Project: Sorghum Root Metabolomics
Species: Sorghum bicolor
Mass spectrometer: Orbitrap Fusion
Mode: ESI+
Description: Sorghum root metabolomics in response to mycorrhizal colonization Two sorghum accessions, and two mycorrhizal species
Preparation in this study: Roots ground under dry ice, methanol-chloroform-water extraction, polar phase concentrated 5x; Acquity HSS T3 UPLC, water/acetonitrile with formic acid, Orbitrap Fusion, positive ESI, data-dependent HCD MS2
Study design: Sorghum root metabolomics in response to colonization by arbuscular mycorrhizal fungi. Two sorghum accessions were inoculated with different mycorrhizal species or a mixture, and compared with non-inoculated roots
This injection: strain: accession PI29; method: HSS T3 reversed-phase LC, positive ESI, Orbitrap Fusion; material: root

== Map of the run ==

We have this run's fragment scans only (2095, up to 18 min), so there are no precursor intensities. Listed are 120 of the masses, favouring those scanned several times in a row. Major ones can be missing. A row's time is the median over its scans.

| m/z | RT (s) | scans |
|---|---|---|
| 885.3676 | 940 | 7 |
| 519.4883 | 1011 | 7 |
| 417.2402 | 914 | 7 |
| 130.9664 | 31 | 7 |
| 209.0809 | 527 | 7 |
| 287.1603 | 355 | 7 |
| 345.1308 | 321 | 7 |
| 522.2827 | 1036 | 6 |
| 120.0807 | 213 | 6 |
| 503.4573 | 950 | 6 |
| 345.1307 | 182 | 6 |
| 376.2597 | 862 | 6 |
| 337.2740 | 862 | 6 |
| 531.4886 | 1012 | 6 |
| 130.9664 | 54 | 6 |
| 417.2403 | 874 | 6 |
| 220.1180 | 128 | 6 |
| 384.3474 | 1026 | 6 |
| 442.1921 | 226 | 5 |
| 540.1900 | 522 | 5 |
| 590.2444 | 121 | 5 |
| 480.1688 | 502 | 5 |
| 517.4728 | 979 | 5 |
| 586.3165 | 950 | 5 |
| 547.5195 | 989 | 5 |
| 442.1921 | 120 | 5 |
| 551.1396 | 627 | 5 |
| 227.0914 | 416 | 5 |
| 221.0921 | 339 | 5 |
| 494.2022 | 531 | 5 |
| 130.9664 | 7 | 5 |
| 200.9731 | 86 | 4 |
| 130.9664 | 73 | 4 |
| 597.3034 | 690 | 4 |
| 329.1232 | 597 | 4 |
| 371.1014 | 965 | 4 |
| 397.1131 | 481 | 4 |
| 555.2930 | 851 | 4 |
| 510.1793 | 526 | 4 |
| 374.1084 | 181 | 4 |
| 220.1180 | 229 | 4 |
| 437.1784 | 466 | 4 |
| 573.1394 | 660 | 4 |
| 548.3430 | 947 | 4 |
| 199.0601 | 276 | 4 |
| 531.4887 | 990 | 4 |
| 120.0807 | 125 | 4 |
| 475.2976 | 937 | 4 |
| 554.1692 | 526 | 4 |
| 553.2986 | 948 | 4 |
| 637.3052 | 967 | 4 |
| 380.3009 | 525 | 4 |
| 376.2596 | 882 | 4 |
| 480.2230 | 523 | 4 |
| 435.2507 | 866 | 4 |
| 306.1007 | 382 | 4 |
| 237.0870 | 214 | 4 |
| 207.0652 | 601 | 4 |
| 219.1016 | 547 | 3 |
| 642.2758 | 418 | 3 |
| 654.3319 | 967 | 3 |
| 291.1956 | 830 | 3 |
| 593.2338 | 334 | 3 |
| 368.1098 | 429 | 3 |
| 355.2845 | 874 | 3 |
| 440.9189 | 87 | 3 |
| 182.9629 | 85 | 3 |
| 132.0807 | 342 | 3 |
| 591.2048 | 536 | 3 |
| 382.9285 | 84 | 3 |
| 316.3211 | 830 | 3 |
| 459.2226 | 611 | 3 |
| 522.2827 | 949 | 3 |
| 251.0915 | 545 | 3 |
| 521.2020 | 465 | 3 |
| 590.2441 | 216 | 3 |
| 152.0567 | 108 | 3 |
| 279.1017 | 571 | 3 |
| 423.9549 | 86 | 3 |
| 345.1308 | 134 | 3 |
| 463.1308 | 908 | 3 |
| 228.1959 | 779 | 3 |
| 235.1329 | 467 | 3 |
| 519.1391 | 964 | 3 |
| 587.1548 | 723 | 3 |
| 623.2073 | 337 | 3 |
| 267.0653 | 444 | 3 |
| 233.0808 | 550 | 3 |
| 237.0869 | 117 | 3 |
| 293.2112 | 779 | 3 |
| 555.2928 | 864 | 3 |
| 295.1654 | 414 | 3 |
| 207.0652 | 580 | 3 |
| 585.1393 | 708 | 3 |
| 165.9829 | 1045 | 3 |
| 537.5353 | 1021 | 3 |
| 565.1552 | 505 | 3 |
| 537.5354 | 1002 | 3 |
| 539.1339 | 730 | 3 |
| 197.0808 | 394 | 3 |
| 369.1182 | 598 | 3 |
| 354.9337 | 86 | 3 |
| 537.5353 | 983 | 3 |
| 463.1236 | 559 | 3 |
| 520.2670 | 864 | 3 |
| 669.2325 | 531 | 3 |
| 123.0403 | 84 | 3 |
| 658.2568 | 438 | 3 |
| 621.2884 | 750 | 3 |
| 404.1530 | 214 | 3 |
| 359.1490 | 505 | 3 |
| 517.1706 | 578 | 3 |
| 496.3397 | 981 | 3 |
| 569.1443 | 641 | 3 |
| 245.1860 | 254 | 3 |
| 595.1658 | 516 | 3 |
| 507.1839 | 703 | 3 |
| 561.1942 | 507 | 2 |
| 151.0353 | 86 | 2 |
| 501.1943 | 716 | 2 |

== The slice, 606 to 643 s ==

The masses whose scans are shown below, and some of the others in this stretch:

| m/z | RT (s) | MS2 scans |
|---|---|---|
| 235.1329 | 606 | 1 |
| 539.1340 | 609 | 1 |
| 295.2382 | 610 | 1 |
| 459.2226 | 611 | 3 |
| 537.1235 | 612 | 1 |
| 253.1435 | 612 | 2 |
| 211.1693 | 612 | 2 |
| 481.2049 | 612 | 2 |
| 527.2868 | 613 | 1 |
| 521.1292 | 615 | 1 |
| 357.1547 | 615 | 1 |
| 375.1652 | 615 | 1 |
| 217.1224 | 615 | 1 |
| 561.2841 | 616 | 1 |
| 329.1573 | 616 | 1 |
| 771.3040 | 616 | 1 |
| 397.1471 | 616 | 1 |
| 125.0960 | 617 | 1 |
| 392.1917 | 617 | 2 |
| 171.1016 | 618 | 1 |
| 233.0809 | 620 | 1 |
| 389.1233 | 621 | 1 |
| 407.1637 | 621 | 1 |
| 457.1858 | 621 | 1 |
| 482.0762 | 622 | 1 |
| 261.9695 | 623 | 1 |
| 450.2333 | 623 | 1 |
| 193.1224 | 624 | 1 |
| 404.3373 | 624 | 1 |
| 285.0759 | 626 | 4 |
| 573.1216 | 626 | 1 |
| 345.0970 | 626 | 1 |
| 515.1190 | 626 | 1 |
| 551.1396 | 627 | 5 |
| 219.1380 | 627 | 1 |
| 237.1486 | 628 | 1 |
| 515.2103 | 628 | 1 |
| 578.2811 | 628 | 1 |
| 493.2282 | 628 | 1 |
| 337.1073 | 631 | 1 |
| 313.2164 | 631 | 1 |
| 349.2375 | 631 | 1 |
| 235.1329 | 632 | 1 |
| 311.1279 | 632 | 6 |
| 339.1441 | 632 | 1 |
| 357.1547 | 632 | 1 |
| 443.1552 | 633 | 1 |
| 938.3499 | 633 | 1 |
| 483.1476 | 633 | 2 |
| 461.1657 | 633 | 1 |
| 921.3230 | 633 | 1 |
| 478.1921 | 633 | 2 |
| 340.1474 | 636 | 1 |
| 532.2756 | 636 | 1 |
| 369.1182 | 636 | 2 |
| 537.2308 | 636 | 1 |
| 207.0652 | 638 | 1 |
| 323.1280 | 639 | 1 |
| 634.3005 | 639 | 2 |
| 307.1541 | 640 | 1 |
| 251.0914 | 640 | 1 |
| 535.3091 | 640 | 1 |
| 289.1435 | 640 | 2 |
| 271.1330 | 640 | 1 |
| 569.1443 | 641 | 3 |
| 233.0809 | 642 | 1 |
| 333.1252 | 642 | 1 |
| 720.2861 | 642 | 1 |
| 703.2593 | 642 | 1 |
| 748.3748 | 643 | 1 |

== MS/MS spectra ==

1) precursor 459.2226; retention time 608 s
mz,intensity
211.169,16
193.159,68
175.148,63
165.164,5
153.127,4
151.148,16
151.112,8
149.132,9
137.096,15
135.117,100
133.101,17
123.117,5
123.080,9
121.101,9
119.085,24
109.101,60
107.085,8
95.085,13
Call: Tentatively CC1=CC(=O)CC(C)(C)C1CCC(C)OC1OC(COC(=O)CC(=O)O)C(O)C(O)C1O or a related isomer (C22H34O10, [M+H]+). Likely class: Fatty Acyls.
Peaks: 95.085 C7H11+; 107.085 C8H11+; 109.101 C8H13+; 119.085 C9H11+; 121.101 C9H13+; 123.080 C8H11O+; 123.117 C9H15+; 133.101 C10H13+; 135.117 C10H15+; 137.096 C9H13O+; 149.132 C11H17+; 151.112 C10H15O+; 151.148 C11H19+; 153.127 C10H17O+; 165.164 C12H21+; 175.148 C13H19+; 193.159 C13H21O+; 211.169 C13H23O2+

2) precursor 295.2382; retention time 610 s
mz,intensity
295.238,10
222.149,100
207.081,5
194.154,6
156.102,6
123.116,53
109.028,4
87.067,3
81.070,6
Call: C17H31N2O2+; most likely C17H30N2O2 as [M+H]+. No structure assigned.
Possible structures for C17H30N2O2 [M+H]+ (probability): CC1(C)CC(N2C(=O)CC(C(C)(C)C)C2=O)CC(C)(C)N1 (7%); CCC(C)C1CC(=O)N(C2CC(C)(C)NC(C)(C)C2)C1=O (5%); CCCCC1CC(=O)N(C2CC(C)(C)NC(C)(C)C2)C1=O (4%); CC(C)CC1CC(=O)N(C2CC(C)(C)NC(C)(C)C2)C1=O (3%); none of these (81%)
Peaks: 81.070 C6H9+; 109.028 C6H5O2+ (C11H26N2 lost); 123.116 C9H15+ (C8H16N2O2 lost); 156.102 C8H14NO2+ (C9H17N lost); 194.154 C12H20NO+ (C5H11NO lost); 222.149 C13H20NO2+ (C4H11N lost); 295.238 C17H31N2O2+ precursor

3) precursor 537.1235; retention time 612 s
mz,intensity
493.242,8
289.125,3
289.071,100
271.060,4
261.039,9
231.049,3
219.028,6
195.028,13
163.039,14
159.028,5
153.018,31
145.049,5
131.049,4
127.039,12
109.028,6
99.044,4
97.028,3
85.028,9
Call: Tentatively O=C(O)CC(=O)OCC1OC(Oc2cc(O)c3c(c2)OC(c2ccc(O)c(O)c2)CC3=O)C(O)C(O)C1O or a related isomer (C24H24O14, [M+H]+). Likely class: Flavonoids.
Possible structures for C24H24O14 [M+H]+ (probability): O=C(O)CC(=O)OCC1OC(Oc2cc(O)c3c(c2)OC(c2ccc(O)c(O)c2)CC3=O)C(O)C(O)C1O (38%); O=C(O)CC(=O)OCC1OC(Oc2cc(O)cc3c2C(=O)CC(c2ccc(O)c(O)c2)O3)C(O)C(O)C1O (in silico) (6%); none of these (56%)
Peaks: 85.028 C4H5O2+; 109.028 C6H5O2+; 127.039 C6H7O3+; 131.049 C9H7O+; 145.049 C6H9O4+; 153.018 C7H5O4+; 159.028 C6H7O5+; 163.039 C9H7O3+; 195.028 C9H7O5+; 219.028 C11H7O5+; 261.039 C13H9O6+; 271.060 C15H11O5+; 289.071 C15H13O6+

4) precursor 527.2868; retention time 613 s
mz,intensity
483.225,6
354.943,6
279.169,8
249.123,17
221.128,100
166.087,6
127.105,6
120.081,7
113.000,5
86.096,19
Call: C28H39N4O6+; most likely C28H38N4O6 as [M+H]+. No structure assigned.
Possible structures for C28H38N4O6 [M+H]+ (probability): CC(C)CC(NC(=O)C(Cc1ccccc1)NC(=O)C(N)C(C)O)C(=O)NC(Cc1ccccc1)C(=O)O (in silico) (9%); CCC(C)C(NC(=O)C(Cc1ccccc1)NC(=O)C(N)C(C)O)C(=O)NC(Cc1ccccc1)C(=O)O (in silico) (8%); none of these (83%)
Peaks: 86.096 C5H12N+; 120.081 C8H10N+; 221.128 C12H17N2O2+; 249.123 C13H17N2O3+; 279.169 C15H23N2O3+

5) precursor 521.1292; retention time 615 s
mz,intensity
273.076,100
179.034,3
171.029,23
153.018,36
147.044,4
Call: Composition C24H25O13+; not identified further.
Peaks: 147.044 C9H7O2+; 153.018 C7H5O4+; 171.029 C7H7O5+; 273.076 C15H13O5+

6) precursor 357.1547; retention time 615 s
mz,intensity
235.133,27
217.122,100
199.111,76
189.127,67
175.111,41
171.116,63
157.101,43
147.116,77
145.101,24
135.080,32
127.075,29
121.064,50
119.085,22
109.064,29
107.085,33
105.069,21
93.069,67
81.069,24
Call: C17H25O8+; most likely C17H24O8 as [M+H]+. No structure assigned.
Peaks: 81.069 C6H9+; 93.069 C7H9+; 105.069 C8H9+; 107.085 C8H11+; 109.064 C7H9O+; 119.085 C9H11+; 121.064 C8H9O+; 127.075 C7H11O2+; 135.080 C9H11O+; 145.101 C11H13+; 147.116 C11H15+; 157.101 C12H13+; 171.116 C13H15+ (C4H10O8 lost); 175.111 C12H15O+ (C5H10O7 lost); 189.127 C13H17O+ (C4H8O7 lost); 199.111 C14H15O+; 217.122 C14H17O2+ (C3H8O6 lost); 235.133 C14H19O3+ (C3H6O5 lost)

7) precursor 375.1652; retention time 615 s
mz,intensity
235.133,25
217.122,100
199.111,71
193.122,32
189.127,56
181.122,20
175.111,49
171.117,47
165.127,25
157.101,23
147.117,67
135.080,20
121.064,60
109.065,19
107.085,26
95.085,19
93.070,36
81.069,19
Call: Tentatively CC(CC=CCC(C)C(CC(=O)O)OC(=O)CC(=O)O)C(O)CC(=O)O or a related isomer (C17H26O9, [M+H]+).
Peaks: 81.069 C6H9+; 93.070 C7H9+; 95.085 C7H11+; 107.085 C8H11+; 109.065 C7H9O+; 121.064 C8H9O+; 135.080 C9H11O+; 147.117 C11H15+; 157.101 C12H13+; 165.127 C11H17O+; 171.117 C13H15+; 175.111 C12H15O+; 181.122 C11H17O2+ (C6H10O7 lost); 189.127 C13H17O+ (C4H10O8 lost); 193.122 C12H17O2+ (C5H10O7 lost); 199.111 C14H15O+; 217.122 C14H17O2+; 235.133 C14H19O3+ (C3H8O6 lost)

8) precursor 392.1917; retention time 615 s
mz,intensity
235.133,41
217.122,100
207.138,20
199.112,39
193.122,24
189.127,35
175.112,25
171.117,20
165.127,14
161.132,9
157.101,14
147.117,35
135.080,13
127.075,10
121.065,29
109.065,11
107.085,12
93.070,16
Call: Comes out with scan 7, and the two masses fit one molecule, C17H26O9, as [M+H]+ there and [M+NH4]+ here. Likely CC(CC=CCC(C)C(CC(=O)O)OC(=O)CC(=O)O)C(O)CC(=O)O or a close isomer (C17H26O9, [M+NH4]+).
Peaks: 93.070 C7H9+; 107.085 C8H11+; 109.065 C7H9O+; 121.065 C8H9O+; 127.075 C7H11O2+; 135.080 C9H11O+; 147.117 C11H15+; 157.101 C12H13+; 161.132 C12H17+; 165.127 C11H17O+; 171.117 C13H15+; 175.112 C12H15O+; 189.127 C13H17O+; 193.122 C12H17O2+ (C5H13NO7 lost); 199.112 C14H15O+; 207.138 C13H19O2+ (C4H11NO7 lost); 217.122 C14H17O2+; 235.133 C14H19O3+

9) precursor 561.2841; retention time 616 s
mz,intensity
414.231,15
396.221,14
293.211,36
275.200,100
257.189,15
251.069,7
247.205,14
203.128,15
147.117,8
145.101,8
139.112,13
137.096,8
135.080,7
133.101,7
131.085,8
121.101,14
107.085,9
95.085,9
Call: By mass alone: 147.117 C11H15+, 145.101 C11H13+, 139.112 C9H15O+, 137.096 C9H13O+, 135.080 C9H11O+, 133.101 C10H13+, 131.085 C10H11+, 121.101 C9H13+, 107.085 C8H11+, 95.085 C7H11+.

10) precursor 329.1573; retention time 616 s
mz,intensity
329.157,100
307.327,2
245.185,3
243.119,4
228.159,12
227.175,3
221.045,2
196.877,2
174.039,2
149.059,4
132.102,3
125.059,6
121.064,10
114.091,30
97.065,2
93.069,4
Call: Tentative composition C14H26NaO7+. Another ion of the same compound would help confirm this.

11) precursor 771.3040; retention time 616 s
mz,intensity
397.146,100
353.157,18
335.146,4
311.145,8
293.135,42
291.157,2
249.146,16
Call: Comes out with scan 8, and the two masses fit one molecule, C17H26O9, as [M+NH4]+ there and [2M+Na]+ here. So this ion is probably C34H52NaO18+.
Peaks: 249.146 C13H22NaO3+; 293.135 C14H22NaO5+; 311.145 C14H24NaO6+; 335.146 C16H24NaO6+; 353.157 C16H26NaO7+; 397.146 C17H26NaO9+

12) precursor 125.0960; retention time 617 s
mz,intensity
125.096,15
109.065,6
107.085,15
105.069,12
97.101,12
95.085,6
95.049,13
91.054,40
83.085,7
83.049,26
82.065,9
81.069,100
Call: C8H13O+; most likely C8H12O as [M+H]+. No structure assigned.
Possible structures for C8H12O [M+H]+ (probability): 3,4-dimethyl-2-methylidenecyclopentan-1-one, C=C1C(=O)CC(C)C1C (6%); 4,4-dimethyl-2-methylidenecyclopentan-1-one, C=C1CC(C)(C)CC1=O (4%); none of these (90%)
Peaks: 81.069 C6H9+ (C2H4O lost); 83.049 C5H7O+ (C3H6 lost); 83.085 C6H11+ (C2H2O lost); 91.054 C7H7+; 95.049 C6H7O+ (C2H6 lost); 95.085 C7H11+ (CH2O lost); 97.101 C7H13+ (CO lost); 107.085 C8H11+ (H2O lost); 109.065 C7H9O+ (CH4 lost); 125.096 C8H13O+ precursor

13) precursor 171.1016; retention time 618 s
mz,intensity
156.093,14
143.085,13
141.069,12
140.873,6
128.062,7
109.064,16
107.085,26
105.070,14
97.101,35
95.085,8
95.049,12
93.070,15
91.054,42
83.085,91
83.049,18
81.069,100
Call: Composition C9H15O3+; not identified further.
Peaks: 81.069 C6H9+ (C3H6O3 lost); 83.049 C5H7O+ (C4H8O2 lost); 83.085 C6H11+ (C3H4O3 lost); 91.054 C7H7+; 93.070 C7H9+ (C2H6O3 lost); 95.049 C6H7O+ (C3H8O2 lost); 95.085 C7H11+ (C2H4O3 lost); 97.101 C7H13+ (C2H2O3 lost); 105.070 C8H9+; 107.085 C8H11+ (CH2O2 + H2O lost); 109.064 C7H9O+ (C2H6O2 lost)

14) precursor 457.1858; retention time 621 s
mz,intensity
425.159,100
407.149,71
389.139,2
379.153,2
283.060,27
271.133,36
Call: Composition C25H29O8+; not identified further.
Peaks: 271.133 C17H19O3+ (C8H10O5 lost); 283.060 C16H11O5+ (C9H18O3 lost); 407.149 C24H23O6+; 425.159 C24H25O7+ (CH4O lost)

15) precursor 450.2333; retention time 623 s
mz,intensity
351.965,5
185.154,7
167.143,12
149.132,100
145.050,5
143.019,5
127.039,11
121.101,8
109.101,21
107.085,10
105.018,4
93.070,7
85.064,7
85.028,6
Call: C20H36NO10+; most likely C20H32O10 as [M+NH4]+. No structure assigned.
Peaks: 85.028 C4H5O2+; 85.064 C5H9O+; 93.070 C7H9+; 105.018 C3H5O4+; 107.085 C8H11+; 109.101 C8H13+; 121.101 C9H13+; 127.039 C6H7O3+; 145.050 C6H9O4+; 149.132 C11H17+; 167.143 C11H19O+; 185.154 C11H21O2+

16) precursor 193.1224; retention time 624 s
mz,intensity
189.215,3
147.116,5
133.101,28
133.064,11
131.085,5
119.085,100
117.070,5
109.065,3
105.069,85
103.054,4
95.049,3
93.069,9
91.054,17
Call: C12H17O2+; most likely C12H16O2 as [M+H]+. No structure assigned.
Peaks: 91.054 C7H7+ (C5H10O2 lost); 93.069 C7H9+ (C5H8O2 lost); 105.069 C8H9+ (C4H8O2 lost); 117.070 C9H9+ (C3H8O2 lost); 119.085 C9H11+ (C3H6O2 lost); 131.085 C10H11+ (C2H6O2 lost); 133.064 C9H9O+ (C3H8O lost); 133.101 C10H13+ (C2H4O2 lost); 147.116 C11H15+ (CH2O2 lost)

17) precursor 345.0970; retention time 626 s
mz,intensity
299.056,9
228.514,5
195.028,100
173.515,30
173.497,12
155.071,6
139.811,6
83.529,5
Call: Composition C18H17O7+; not identified further.
Peaks: 155.071 C8H11O3+ (C10H6O4 lost); 195.028 C9H7O5+ (C9H10O2 lost)

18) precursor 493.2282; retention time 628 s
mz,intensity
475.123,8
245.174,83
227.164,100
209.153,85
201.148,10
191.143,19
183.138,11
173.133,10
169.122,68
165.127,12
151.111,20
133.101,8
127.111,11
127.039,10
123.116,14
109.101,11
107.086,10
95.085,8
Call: Composition C22H37O12+; not identified further.
Peaks: 95.085 C7H11+; 107.086 C8H11+; 109.101 C8H13+; 123.116 C9H15+; 127.039 C6H7O3+; 127.111 C8H15O+; 133.101 C10H13+; 151.111 C10H15O+; 165.127 C11H17O+; 169.122 C10H17O2+; 173.133 C13H17+; 183.138 C11H19O2+; 191.143 C13H19O+; 201.148 C11H21O3+; 209.153 C13H21O2+; 227.164 C13H23O3+; 245.174 C13H25O4+

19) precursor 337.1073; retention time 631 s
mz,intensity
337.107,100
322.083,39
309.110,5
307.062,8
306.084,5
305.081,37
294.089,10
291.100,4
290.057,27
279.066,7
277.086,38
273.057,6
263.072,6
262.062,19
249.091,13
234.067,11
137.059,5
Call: Composition C20H17O5+; not identified further.
Possible structures for C20H18O6 [M+H-H2O]+ (probability): 3-Hydroxyterphenyllin, COc1cc(-c2ccc(O)cc2)c(OC)c(O)c1-c1ccc(O)c(O)c1 (28%); none of these (72%)
Peaks: 137.059 C8H9O2+; 234.067 C16H10O2+•; 249.091 C17H13O2+ (C3H4O3 lost); 262.062 C17H10O3+•; 277.086 C18H13O3+ (C2H4O2 lost); 290.057 C18H10O4+•; 291.100 C19H15O3+ (CH2O2 lost); 309.110 C19H17O4+ (CO lost); 322.083 C19H14O5+•; 337.107 C20H17O5+ precursor

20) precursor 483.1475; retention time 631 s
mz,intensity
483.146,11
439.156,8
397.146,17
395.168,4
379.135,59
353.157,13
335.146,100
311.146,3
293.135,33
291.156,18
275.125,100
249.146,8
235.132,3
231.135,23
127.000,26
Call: C20H28NaO12+; most likely C20H28O12 as [M+Na]+. No structure assigned.
Peaks: 127.000 C3H4NaO4+; 231.135 C13H20NaO2+; 249.146 C13H22NaO3+; 275.125 C14H20NaO4+; 291.156 C15H24NaO4+ (C5H4O8 lost); 293.135 C14H22NaO5+ (C6H6O7 lost); 335.146 C16H24NaO6+ (C4H4O6 lost); 353.157 C16H26NaO7+ (C4H2O5 lost); 379.135 C17H24NaO8+ (C3H4O4 lost); 397.146 C17H26NaO9+ (C3H2O3 lost); 439.156 C19H28NaO10+ (CO2 lost); 483.146 C20H28NaO12+ precursor

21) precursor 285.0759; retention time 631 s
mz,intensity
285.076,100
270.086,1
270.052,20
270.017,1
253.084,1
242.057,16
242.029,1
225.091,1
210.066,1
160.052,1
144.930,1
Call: Tentatively Acacetin, COc1ccc(-c2cc(=O)c3c(O)cc(O)cc3o2)cc1 or a related isomer (C16H12O5, [M+H]+).
Possible structures for C16H12O5 [M+H]+ (probability): Acacetin, COc1ccc(-c2cc(=O)c3c(O)cc(O)cc3o2)cc1 (21%); Genkwanin, COc1cc(O)c2c(=O)cc(-c3ccc(O)cc3)oc2c1 (8%); none of these (71%)
Peaks: 242.057 C14H10O4+•; 270.052 C15H10O5+•; 285.076 C16H13O5+ precursor

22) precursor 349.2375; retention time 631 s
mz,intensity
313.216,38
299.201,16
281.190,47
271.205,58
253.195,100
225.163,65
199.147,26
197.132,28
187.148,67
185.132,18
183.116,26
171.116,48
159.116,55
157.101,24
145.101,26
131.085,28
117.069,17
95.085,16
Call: Composition C21H33O4+; not identified further.
Peaks: 95.085 C7H11+; 117.069 C9H9+; 131.085 C10H11+; 145.101 C11H13+; 157.101 C12H13+ (C9H20O4 lost); 159.116 C12H15+ (C9H18O4 lost); 171.116 C13H15+ (C8H18O4 lost); 183.116 C14H15+; 185.132 C14H17+ (C7H16O4 lost); 187.148 C14H19+ (C7H14O4 lost); 199.147 C15H19+ (C6H14O4 lost); 253.195 C19H25+; 271.205 C19H27O+ (C2H6O3 lost); 281.190 C20H25O+

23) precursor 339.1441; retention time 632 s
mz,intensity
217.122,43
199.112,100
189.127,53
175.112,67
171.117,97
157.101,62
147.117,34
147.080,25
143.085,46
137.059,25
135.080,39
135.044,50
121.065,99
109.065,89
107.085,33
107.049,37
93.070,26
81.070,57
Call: C17H23O7+; most likely C17H22O7 as [M+H]+. No structure assigned.
Peaks: 81.070 C6H9+; 93.070 C7H9+; 107.049 C7H7O+; 107.085 C8H11+; 109.065 C7H9O+; 121.065 C8H9O+; 135.044 C8H7O2+; 135.080 C9H11O+; 137.059 C8H9O2+; 143.085 C11H11+ (C6H12O7 lost); 147.080 C10H11O+ (C7H12O6 lost); 147.117 C11H15+ (C6H8O7 lost); 157.101 C12H13+ (C5H10O7 lost); 171.117 C13H15+ (C4H8O7 lost); 175.112 C12H15O+ (C5H8O6 lost); 189.127 C13H17O+ (C4H6O6 lost); 199.112 C14H15O+ (C3H8O6 lost); 217.122 C14H17O2+ (C3H6O5 lost)

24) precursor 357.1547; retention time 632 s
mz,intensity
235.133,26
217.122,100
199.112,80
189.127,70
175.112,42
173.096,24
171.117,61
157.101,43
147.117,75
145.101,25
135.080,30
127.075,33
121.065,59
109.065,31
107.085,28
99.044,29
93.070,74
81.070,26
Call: C17H25O8+; most likely C17H24O8 as [M+H]+. No structure assigned.
Peaks: 81.070 C6H9+; 93.070 C7H9+; 99.044 C5H7O2+; 107.085 C8H11+; 109.065 C7H9O+; 121.065 C8H9O+; 127.075 C7H11O2+; 135.080 C9H11O+; 145.101 C11H13+; 147.117 C11H15+; 157.101 C12H13+; 171.117 C13H15+ (C4H10O8 lost); 173.096 C12H13O+ (C5H12O7 lost); 175.112 C12H15O+ (C5H10O7 lost); 189.127 C13H17O+ (C4H8O7 lost); 199.112 C14H15O+; 217.122 C14H17O2+ (C3H8O6 lost); 235.133 C14H19O3+ (C3H6O5 lost)

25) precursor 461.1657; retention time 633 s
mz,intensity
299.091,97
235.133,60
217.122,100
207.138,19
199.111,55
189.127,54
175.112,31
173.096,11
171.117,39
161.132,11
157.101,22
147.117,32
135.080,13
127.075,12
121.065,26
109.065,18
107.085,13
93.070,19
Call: Appears at about the same time as scan 20, and together they fit one molecule, C20H28O12, as [M+Na]+ there and [M+H]+ here. So this ion is probably C20H29O12+.
Peaks: 93.070 C7H9+; 107.085 C8H11+; 109.065 C7H9O+; 121.065 C8H9O+; 127.075 C7H11O2+; 135.080 C9H11O+; 147.117 C11H15+; 157.101 C12H13+; 161.132 C12H17+; 171.117 C13H15+; 173.096 C12H13O+; 175.112 C12H15O+; 189.127 C13H17O+; 199.111 C14H15O+; 207.138 C13H19O2+; 217.122 C14H17O2+; 235.133 C14H19O3+; 299.091 C17H15O5+

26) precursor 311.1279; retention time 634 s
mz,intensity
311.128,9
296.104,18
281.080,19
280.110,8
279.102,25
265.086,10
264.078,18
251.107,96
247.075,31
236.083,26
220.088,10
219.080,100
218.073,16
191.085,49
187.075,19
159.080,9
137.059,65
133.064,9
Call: Composition C19H19O4+; not identified further.
Peaks: 133.064 C9H9O+ (C10H10O3 lost); 137.059 C8H9O2+ (C11H10O2 lost); 159.080 C11H11O+ (C8H8O3 lost); 187.075 C12H11O2+ (C7H8O2 lost); 191.085 C15H11+ (C4H8O4 lost); 218.073 C16H10O+•; 219.080 C16H11O+ (C3H8O3 lost); 220.088 C16H12O+•; 236.083 C16H12O2+•; 247.075 C17H11O2+; 251.107 C17H15O2+ (C2H4O2 lost); 281.080 C17H13O4+ (C2H6 lost); 311.128 C19H19O4+ precursor

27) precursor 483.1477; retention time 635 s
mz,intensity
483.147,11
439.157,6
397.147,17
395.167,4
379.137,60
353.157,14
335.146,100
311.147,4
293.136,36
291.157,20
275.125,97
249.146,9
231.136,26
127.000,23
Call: C20H28NaO12+; most likely C20H28O12 as [M+Na]+. No structure assigned.
Peaks: 127.000 C3H4NaO4+; 231.136 C13H20NaO2+; 249.146 C13H22NaO3+; 275.125 C14H20NaO4+; 379.137 C19H23O8+; 397.147 C19H25O9+ (CH3NaO3 lost); 439.157 C19H28NaO10+ (CO2 lost); 483.147 C20H28NaO12+ precursor

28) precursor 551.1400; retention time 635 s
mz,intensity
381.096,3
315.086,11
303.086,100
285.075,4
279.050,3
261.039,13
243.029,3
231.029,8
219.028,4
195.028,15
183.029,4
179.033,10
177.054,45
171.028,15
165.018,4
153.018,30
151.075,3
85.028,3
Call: C25H27O14+; most likely C25H26O14 as [M+H]+. No structure assigned.
Possible structures for C25H26O14 [M+H]+ (probability): COc1ccc(C2CC(=O)c3c(O)cc(OC4OC(COC(=O)CC(=O)O)C(O)C(O)C4O)cc3O2)cc1O (in silico) (19%); none of these (81%)
Peaks: 153.018 C7H5O4+; 165.018 C8H5O4+; 171.028 C7H7O5+; 177.054 C10H9O3+; 179.033 C9H7O4+; 195.028 C9H7O5+; 231.029 C12H7O5+; 261.039 C13H9O6+; 285.075 C16H13O5+; 303.086 C16H15O6+; 315.086 C17H15O6+

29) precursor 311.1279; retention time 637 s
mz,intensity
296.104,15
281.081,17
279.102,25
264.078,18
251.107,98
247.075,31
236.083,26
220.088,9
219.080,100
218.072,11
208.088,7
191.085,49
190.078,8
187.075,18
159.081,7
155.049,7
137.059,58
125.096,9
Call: Composition C19H19O4+; not identified further.
Peaks: 125.096 C8H13O+ (C11H6O3 lost); 137.059 C8H9O2+ (C11H10O2 lost); 155.049 C11H7O+ (C8H12O3 lost); 159.081 C11H11O+ (C8H8O3 lost); 187.075 C12H11O2+ (C7H8O2 lost); 191.085 C15H11+ (C4H8O4 lost); 218.072 C16H10O+•; 219.080 C16H11O+ (C3H8O3 lost); 236.083 C16H12O2+•; 247.075 C17H11O2+; 251.107 C17H15O2+ (C2H4O2 lost); 264.078 C17H12O3+•; 279.102 C18H15O3+ (CH4O lost); 296.104 C18H16O4+•

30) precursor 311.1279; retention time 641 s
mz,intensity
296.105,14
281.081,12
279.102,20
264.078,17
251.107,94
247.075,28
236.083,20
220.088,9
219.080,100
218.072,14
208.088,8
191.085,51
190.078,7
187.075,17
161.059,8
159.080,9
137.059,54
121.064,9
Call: Composition C19H19O4+; not identified further.
Peaks: 121.064 C8H9O+ (C11H10O3 lost); 137.059 C8H9O2+ (C11H10O2 lost); 159.080 C11H11O+ (C8H8O3 lost); 161.059 C10H9O2+ (C9H10O2 lost); 187.075 C12H11O2+ (C7H8O2 lost); 191.085 C15H11+ (C4H8O4 lost); 218.072 C16H10O+•; 219.080 C16H11O+ (C3H8O3 lost); 236.083 C16H12O2+•; 247.075 C17H11O2+; 251.107 C17H15O2+ (C2H4O2 lost); 264.078 C17H12O3+•

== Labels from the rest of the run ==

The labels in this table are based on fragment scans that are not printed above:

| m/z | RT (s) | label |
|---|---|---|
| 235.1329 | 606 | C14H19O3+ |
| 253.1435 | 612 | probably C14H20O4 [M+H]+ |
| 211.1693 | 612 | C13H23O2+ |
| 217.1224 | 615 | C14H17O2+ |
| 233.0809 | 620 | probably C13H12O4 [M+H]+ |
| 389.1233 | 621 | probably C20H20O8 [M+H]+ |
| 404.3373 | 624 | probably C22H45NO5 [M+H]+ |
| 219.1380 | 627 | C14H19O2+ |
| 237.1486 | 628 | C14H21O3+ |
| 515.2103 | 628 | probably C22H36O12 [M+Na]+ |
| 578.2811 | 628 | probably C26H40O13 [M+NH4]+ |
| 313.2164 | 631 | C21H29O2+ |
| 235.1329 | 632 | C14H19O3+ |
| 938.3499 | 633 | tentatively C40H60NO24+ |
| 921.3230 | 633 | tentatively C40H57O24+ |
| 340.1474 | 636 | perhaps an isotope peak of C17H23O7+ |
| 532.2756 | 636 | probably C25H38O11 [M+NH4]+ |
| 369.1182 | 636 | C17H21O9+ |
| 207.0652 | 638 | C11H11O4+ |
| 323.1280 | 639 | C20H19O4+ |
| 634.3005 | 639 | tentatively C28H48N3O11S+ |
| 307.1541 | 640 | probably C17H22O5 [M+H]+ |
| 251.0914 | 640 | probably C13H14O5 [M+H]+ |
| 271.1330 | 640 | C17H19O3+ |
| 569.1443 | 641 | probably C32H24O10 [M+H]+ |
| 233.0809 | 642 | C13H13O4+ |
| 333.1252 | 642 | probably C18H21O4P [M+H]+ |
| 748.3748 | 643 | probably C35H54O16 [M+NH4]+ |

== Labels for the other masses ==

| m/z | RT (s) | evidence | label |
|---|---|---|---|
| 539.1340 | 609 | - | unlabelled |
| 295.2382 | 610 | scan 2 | probably C17H30N2O2 [M+H]+ |
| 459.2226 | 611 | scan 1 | tentatively CC1=CC(=O)CC(C)(C)C1CCC(C)OC1OC(COC(=O)CC(=O)O)C(O)C(O)C1O or an isomer, C22H34O10 [M+H]+ |
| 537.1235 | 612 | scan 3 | tentatively O=C(O)CC(=O)OCC1OC(Oc2cc(O)c3c(c2)OC(c2ccc(O)c(O)c2)CC3=O)C(O)C(O)C1O or an isomer, C24H24O14 [M+H]+ |
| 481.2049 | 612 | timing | probably [M+Na]+ of the molecule that gives 459.2226 (C22H34O10) |
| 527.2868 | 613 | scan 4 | probably C28H38N4O6 [M+H]+ |
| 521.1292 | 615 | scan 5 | C24H25O13+ |
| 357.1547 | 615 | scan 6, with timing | probably [M+H-H2O]+ of the molecule that gives 392.1917 (C17H26O9) |
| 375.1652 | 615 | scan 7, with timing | probably [M+H]+ of the molecule that gives 392.1917 (C17H26O9) |
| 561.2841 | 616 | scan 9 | unlabelled |
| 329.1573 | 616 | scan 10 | tentatively C14H26NaO7+ |
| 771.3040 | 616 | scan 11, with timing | probably [2M+Na]+ of the molecule that gives 392.1917 (C17H26O9) |
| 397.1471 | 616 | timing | probably [M+Na]+ of the molecule that gives 392.1917 (C17H26O9) |
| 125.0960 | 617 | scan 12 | probably C8H12O [M+H]+ |
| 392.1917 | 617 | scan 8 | likely CC(CC=CCC(C)C(CC(=O)O)OC(=O)CC(=O)O)C(O)CC(=O)O or an isomer, C17H26O9 [M+NH4]+ |
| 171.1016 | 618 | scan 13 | C9H15O3+ |
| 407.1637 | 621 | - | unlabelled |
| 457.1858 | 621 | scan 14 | C25H29O8+ |
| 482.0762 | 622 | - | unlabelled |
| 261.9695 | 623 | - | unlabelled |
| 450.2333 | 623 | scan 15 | probably C20H32O10 [M+NH4]+ |
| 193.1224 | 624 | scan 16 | probably C12H16O2 [M+H]+ |
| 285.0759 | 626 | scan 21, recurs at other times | tentatively Acacetin or an isomer, C16H12O5 [M+H]+ (perhaps background, or a peak's tail) |
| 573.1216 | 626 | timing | probably [M+Na]+ of the molecule that gives 551.1396 (C25H26O14) |
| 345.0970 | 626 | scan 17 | C18H17O7+ |
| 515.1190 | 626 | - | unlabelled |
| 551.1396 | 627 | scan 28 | probably C25H26O14 [M+H]+ |
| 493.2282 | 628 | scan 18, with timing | probably [M+H]+ of the molecule that gives 515.2103 (C22H36O12) |
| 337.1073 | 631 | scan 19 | C20H17O5+ |
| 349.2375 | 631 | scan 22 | C21H33O4+ |
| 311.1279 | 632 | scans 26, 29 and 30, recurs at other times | C19H19O4+ (perhaps background, or a peak's tail) |
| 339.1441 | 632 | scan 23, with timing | probably [M+H-H2O]+ of the molecule that gives 357.1547 (C17H24O8) |
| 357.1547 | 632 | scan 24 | probably C17H24O8 [M+H]+ |
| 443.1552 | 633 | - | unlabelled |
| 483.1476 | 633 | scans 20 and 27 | probably C20H28O12 [M+Na]+ |
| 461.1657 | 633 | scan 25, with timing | probably [M+H]+ of the molecule that gives 483.1476 (C20H28O12) |
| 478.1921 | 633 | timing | probably [M+NH4]+ of the molecule that gives 483.1476 (C20H28O12) |
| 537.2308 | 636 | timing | probably [M+Na]+ of the molecule that gives 532.2756 (C25H38O11) |
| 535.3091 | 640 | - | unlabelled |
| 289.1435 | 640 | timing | probably [M+H-H2O]+ of the molecule that gives 307.1541 (C17H22O5) |
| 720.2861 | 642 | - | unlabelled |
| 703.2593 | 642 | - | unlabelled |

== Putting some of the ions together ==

- At 611 s, 2 masses probably come from one molecule, tentatively CC1=CC(=O)CC(C)(C)C1CCC(C)OC1OC(COC(=O)CC(=O)O)C(O)C(O)C1O or an isomer (C22H34O10): 459.2226 [M+H]+ and 481.2049 [M+Na]+.
- At 617 s, 5 masses probably come from one molecule, likely CC(CC=CCC(C)C(CC(=O)O)OC(=O)CC(=O)O)C(O)CC(=O)O or an isomer (C17H26O9): 392.1917 [M+NH4]+, 375.1652 [M+H]+, 397.1471 [M+Na]+, 357.1547 [M+H-H2O]+ and 771.3040 [2M+Na]+.
- At 627 s, 2 masses probably come from one molecule, C25H26O14: 551.1396 [M+H]+ and 573.1216 [M+Na]+.
- At 628 s, 2 masses probably come from one molecule, C22H36O12: 515.2103 [M+Na]+ and 493.2282 [M+H]+.
- At 632 s, 2 masses probably come from one molecule, C17H24O8: 357.1547 [M+H]+ and 339.1441 [M+H-H2O]+.
- At 633 s, 3 masses probably come from one molecule, C20H28O12: 483.1476 [M+Na]+, 461.1657 [M+H]+ and 478.1921 [M+NH4]+.
- At 636 s, 2 masses probably come from one molecule, C25H38O11: 532.2756 [M+NH4]+ and 537.2308 [M+Na]+.
- At 640 s, 2 masses probably come from one molecule, C17H22O5: 307.1541 [M+H]+ and 289.1435 [M+H-H2O]+.